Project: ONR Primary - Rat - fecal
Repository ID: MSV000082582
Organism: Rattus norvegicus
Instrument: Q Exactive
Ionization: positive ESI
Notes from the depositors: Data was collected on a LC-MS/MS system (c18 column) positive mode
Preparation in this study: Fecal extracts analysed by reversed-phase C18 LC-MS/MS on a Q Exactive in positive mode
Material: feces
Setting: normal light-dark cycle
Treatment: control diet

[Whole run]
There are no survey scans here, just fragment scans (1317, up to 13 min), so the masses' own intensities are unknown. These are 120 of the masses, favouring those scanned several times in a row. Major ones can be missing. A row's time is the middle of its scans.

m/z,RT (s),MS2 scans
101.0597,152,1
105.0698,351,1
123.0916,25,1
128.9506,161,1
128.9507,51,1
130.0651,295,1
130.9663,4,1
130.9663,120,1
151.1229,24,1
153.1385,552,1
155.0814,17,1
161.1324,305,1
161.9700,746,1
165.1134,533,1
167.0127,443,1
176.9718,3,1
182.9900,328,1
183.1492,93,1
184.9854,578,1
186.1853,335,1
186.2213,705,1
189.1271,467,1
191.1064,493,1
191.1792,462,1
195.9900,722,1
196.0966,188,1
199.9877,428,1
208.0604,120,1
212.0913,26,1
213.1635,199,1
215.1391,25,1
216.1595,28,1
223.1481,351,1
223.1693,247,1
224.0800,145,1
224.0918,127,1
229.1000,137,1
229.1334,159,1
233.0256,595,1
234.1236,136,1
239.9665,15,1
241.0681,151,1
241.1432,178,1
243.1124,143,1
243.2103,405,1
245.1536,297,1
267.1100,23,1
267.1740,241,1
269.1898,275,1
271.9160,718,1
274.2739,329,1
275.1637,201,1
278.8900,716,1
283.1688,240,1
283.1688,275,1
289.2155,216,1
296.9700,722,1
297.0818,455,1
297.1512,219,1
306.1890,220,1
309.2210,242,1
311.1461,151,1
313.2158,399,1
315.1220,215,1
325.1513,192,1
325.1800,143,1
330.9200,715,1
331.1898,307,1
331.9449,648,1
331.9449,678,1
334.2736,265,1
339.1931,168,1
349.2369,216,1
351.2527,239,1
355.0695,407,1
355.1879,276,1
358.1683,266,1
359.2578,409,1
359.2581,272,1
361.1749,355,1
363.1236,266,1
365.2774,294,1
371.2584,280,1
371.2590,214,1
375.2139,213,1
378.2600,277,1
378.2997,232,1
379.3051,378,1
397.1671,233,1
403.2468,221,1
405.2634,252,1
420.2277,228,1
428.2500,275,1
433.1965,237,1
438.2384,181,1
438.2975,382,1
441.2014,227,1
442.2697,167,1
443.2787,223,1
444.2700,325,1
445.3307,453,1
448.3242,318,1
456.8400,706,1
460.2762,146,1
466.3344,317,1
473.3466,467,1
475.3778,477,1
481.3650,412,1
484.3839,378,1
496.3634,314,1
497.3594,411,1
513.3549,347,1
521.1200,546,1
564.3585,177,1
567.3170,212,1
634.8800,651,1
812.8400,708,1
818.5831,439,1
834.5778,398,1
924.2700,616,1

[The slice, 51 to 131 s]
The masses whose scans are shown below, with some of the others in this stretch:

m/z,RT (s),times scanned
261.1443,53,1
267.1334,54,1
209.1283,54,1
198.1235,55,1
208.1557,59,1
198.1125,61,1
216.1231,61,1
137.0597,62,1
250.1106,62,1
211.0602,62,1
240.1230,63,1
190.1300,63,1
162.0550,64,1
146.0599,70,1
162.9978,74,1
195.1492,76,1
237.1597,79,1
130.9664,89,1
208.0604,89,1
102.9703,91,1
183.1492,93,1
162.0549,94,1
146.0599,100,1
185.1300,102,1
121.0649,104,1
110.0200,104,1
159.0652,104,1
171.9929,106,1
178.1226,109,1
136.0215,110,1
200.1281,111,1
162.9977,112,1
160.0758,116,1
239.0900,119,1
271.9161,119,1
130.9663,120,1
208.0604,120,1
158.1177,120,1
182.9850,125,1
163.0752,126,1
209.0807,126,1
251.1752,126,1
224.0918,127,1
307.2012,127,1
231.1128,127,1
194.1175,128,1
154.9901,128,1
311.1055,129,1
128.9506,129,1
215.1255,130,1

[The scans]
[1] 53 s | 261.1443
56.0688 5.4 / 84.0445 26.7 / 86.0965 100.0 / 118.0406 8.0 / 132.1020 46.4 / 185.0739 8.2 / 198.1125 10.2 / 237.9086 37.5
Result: Tentatively gamma-Glutamylleucine, CC(C)CC(NC(=O)CCC(N)C(=O)O)C(=O)O or a related isomer (C11H20N2O5, [M+H]+). Estimated probability 0.55. Class: Carboxylic acids and derivatives.
Fragment ions:
- m/z 198.1125 C10H16NO3+ loss of CH5NO2
- m/z 132.1020 C6H14NO2+
- m/z 86.0965 C5H12N+
- m/z 84.0445 C4H6NO+

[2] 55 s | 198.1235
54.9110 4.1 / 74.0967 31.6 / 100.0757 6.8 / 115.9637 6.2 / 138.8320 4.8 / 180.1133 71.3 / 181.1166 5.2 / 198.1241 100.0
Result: The ion is C9H16N3O2+. Estimated probability 0.99.
Fragment ions:
- m/z 198.1241 C9H16N3O2+ precursor
- m/z 180.1133 C9H14N3O+ loss of H2O
- m/z 100.0757 C5H10NO+ loss of C4H6N2O
- m/z 74.0967 C4H12N+

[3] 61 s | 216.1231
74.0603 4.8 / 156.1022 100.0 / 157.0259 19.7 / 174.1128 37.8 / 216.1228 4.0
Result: The ion is C10H18NO4+. Estimated probability 0.99.
Fragment ions:
- m/z 216.1228 C10H18NO4+ precursor
- m/z 174.1128 C8H16NO3+ loss of C2H2O
- m/z 156.1022 C8H14NO2+ loss of C2H4O2
- m/z 74.0603 C3H8NO+

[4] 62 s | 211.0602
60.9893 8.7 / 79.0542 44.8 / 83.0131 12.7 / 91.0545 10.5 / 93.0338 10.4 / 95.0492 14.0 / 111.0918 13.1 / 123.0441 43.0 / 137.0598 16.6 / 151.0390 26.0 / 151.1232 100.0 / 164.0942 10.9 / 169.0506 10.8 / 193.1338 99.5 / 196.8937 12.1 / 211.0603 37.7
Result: Tentative composition C10H11O5+. The call may need more than this one scan.

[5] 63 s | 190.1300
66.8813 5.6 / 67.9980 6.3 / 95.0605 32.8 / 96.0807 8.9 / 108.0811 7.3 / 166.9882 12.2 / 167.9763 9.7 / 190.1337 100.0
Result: Low-mass fragments fit 108.0811 C7H10N+, 96.0807 C6H10N+, 95.0605 C5H7N2+. No formula scored well. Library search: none.

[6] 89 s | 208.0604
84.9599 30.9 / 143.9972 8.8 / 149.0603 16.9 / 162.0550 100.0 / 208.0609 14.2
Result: C10H10NO4+; most likely C10H9NO4 as [M+H]+. No structure assigned. Estimated probability 0.90.
Fragment ions:
- m/z 208.0609 C10H10NO4+ precursor
- m/z 162.0550 C9H8NO2+ loss of CH2O2
- m/z 149.0603 C9H9O2+ loss of CHNO2

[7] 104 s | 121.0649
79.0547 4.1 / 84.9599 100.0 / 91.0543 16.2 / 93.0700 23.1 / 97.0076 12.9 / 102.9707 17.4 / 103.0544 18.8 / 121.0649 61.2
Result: The ion is C8H9O+. Much of the strong signal is not assigned to this ion.

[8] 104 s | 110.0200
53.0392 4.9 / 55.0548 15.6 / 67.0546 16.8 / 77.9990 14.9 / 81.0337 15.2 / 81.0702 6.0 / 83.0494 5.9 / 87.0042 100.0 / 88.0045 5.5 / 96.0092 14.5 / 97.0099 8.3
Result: Likely inorganic or metal-containing ion. A better scan would help confirm this. Estimated probability 0.90.

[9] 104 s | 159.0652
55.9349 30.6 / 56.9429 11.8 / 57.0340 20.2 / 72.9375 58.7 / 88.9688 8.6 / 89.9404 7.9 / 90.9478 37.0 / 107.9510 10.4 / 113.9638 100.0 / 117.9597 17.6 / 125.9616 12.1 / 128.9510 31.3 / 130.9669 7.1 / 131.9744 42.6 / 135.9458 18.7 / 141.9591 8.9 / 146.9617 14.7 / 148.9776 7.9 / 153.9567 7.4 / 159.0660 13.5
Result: Tentative composition C7H11O4+. The call may need more than this one scan. Much of the strong signal is not assigned to this ion.

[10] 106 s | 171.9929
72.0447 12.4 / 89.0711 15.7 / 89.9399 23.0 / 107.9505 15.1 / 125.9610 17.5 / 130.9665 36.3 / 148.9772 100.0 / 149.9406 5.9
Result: Likely inorganic or metal-containing ion. Estimated probability 0.80.

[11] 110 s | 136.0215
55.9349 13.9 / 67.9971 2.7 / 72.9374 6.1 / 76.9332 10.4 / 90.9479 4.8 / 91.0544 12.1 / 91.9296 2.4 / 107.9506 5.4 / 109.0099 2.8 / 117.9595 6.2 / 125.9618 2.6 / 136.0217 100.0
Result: Likely inorganic or metal-containing ion. Estimated probability 0.80.

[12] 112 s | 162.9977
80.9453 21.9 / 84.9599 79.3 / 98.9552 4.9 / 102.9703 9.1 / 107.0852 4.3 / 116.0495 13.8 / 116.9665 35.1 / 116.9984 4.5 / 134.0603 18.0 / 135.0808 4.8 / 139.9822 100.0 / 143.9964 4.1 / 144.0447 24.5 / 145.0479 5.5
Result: Likely inorganic or metal-containing ion. Estimated probability 0.80.

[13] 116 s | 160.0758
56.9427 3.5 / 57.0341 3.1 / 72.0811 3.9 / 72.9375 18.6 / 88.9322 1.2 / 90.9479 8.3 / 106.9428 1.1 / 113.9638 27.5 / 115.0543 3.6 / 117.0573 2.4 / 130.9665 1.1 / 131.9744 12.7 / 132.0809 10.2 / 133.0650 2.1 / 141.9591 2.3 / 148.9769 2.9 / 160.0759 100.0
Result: The ion is C10H10NO+. A better scan would help confirm this.

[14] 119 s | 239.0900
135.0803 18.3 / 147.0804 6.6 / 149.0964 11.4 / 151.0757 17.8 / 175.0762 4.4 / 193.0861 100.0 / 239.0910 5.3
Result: C12H15O5+; most likely C12H14O5 as [M+H]+. No structure assigned. Estimated probability 0.85.
Fragment ions:
- m/z 239.0910 C12H15O5+ precursor
- m/z 193.0861 C11H13O3+ loss of CH2O2
- m/z 175.0762 C11H11O2+ loss of CH2O2 + H2O
- m/z 151.0757 C9H11O2+ loss of C3H4O3
- m/z 149.0964 C10H13O+ loss of C2H2O4
- m/z 147.0804 C10H11O+ loss of C2H4O4
- m/z 135.0803 C9H11O+

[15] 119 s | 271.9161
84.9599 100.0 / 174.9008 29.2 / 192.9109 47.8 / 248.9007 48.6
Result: Likely inorganic or metal-containing ion. Estimated probability 0.80.

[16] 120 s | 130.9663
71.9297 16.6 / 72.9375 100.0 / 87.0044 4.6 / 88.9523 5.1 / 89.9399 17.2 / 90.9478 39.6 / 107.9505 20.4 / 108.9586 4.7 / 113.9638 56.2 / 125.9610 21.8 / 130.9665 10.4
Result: Likely inorganic or metal-containing ion. Estimated probability 0.80.

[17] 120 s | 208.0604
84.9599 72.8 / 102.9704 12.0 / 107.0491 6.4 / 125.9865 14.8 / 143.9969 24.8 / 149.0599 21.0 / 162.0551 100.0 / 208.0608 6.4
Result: Reads as calcium adduct ion (CaC4H14N3O4+). Estimated probability 0.60.

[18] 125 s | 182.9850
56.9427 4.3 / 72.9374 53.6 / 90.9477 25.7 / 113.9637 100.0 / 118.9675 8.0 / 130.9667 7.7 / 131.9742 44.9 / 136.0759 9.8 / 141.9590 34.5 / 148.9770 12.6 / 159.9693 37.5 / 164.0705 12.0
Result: Likely inorganic or metal-containing ion. Estimated probability 0.80.

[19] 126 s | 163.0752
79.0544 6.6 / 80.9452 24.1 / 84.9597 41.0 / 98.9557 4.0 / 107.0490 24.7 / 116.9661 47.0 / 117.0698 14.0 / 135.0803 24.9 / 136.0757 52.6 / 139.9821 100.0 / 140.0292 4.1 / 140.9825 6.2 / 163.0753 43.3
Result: The ion is C10H11O2+. Much of the strong signal is not assigned to this ion.

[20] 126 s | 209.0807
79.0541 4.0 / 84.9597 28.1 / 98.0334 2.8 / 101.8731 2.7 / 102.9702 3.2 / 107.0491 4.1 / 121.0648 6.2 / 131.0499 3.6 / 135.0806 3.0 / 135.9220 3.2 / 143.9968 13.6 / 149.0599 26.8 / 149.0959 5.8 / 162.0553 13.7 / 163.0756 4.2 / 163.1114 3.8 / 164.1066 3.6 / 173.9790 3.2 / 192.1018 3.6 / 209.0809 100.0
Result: Tentative composition C11H13O4+. A better scan would help confirm this.

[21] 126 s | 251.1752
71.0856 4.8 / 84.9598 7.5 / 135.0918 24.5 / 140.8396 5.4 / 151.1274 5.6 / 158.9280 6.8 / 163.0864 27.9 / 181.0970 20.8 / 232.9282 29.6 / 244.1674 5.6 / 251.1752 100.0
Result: C14H23N2O2+; most likely C14H22N2O2 as [M+H]+. No structure assigned. A better scan would help confirm this. Estimated probability 0.79.
Fragment ions:
- m/z 251.1752 C14H23N2O2+ precursor
- m/z 181.0970 C9H13N2O2+ loss of C5H10
- m/z 163.0864 C9H11N2O+ loss of C5H12O
- m/z 135.0918 C8H11N2+
- m/z 71.0856 C5H11+

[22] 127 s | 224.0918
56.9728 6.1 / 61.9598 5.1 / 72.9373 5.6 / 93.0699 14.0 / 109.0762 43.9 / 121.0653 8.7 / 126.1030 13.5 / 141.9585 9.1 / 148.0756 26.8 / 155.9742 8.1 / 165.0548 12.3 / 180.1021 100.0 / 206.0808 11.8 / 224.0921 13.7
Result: The ion is C11H14NO4+. Estimated probability 1.00.
Fragment ions:
- m/z 224.0921 C11H14NO4+ precursor
- m/z 206.0808 C11H12NO3+ loss of H2O
- m/z 180.1021 C10H14NO2+ loss of CO2
- m/z 165.0548 C9H9O3+ loss of C2H5NO
- m/z 148.0756 C9H10NO+ loss of C2H4O3
- m/z 121.0653 C8H9O+
- m/z 93.0699 C7H9+

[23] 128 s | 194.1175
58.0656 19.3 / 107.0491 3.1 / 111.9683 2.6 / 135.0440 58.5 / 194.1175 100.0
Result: Tentatively (4-carboxyphenyl)methyl-trimethylazanium, C[N+](C)(C)Cc1ccc(C(=O)O)cc1 or a related isomer (C11H16NO2, [M]+). Estimated probability 0.52.
Chance of each structure for C11H16NO2 [M]+:
- 48% (4-carboxyphenyl)methyl-trimethylazanium, C[N+](C)(C)Cc1ccc(C(=O)O)cc1
- 6% (3-carboxyphenyl)methyl-trimethylazanium, C[N+](C)(C)Cc1cccc(C(=O)O)c1
- 46% none of these
Fragment ions:
- m/z 194.1175 C11H16NO2+ precursor
- m/z 135.0440 C8H7O2+ loss of C3H9N
- m/z 107.0491 C7H7O+ loss of C4H9NO
- m/z 58.0656 C3H8N+

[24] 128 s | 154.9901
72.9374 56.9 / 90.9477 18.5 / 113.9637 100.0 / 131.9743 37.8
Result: Likely inorganic or metal-containing ion. Estimated probability 0.80.

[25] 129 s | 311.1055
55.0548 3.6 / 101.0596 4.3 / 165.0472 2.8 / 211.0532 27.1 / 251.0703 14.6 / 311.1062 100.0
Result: Mass differences fit C6H10O4 to 165.0472. Low-mass fragments fit 101.0596 C5H9O2+, 55.0548 C4H7+. No formula scored well. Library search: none.

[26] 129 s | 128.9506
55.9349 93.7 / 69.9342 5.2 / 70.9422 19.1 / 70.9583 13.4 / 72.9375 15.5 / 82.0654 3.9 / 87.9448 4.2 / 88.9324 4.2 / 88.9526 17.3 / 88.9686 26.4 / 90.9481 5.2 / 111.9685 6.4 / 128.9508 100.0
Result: Likely inorganic or metal-containing ion. Estimated probability 0.80.

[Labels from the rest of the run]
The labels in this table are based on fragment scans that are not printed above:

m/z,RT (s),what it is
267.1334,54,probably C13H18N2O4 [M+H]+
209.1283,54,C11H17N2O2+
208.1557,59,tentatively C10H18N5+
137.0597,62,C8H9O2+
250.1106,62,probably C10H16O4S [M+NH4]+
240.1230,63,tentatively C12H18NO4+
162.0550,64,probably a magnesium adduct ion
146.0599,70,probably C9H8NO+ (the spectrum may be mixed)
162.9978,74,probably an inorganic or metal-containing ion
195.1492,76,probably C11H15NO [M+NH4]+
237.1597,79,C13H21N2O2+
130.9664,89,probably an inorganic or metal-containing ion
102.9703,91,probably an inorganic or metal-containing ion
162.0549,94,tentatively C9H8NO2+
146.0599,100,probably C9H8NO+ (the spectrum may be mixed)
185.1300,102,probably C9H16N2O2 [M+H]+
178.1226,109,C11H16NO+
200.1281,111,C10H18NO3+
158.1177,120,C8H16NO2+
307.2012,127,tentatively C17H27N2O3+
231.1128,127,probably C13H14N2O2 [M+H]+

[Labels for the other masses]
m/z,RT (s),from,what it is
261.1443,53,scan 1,"tentatively gamma-Glutamylleucine or an isomer, C11H20N2O5 [M+H]+"
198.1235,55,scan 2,C9H16N3O2+
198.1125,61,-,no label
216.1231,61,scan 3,C10H18NO4+
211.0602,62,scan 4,tentatively C10H11O5+
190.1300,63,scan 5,no label
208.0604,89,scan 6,probably C10H9NO4 [M+H]+
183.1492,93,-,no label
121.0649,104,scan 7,probably C8H9O+ (the spectrum may be mixed)
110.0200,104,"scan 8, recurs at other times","probably an inorganic or metal-containing ion (perhaps background, or a peak's tail)"
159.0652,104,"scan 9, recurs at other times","tentatively C7H11O4+ (the spectrum may be mixed) (perhaps background, or a peak's tail)"
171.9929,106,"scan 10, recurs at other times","probably an inorganic or metal-containing ion (perhaps background, or a peak's tail)"
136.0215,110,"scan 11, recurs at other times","probably an inorganic or metal-containing ion (perhaps background, or a peak's tail)"
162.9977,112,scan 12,probably an inorganic or metal-containing ion
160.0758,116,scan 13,probably C10H10NO+
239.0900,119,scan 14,probably C12H14O5 [M+H]+
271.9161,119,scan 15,probably an inorganic or metal-containing ion
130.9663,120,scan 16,probably an inorganic or metal-containing ion
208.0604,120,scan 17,probably a calcium adduct ion
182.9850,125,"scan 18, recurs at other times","probably an inorganic or metal-containing ion (perhaps background, or a peak's tail)"
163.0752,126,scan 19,probably C10H11O2+ (the spectrum may be mixed)
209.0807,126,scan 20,tentatively C11H13O4+
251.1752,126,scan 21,probably C14H22N2O2 [M+H]+
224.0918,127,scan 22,C11H14NO4+
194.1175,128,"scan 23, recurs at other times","tentatively (4-carboxyphenyl)methyl-trimethylazanium or an isomer, C11H16NO2 [M]+, usually a lab contaminant (perhaps background, or a peak's tail)"
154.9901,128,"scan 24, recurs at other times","probably an inorganic or metal-containing ion (perhaps background, or a peak's tail)"
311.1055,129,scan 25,no label
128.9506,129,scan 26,probably an inorganic or metal-containing ion
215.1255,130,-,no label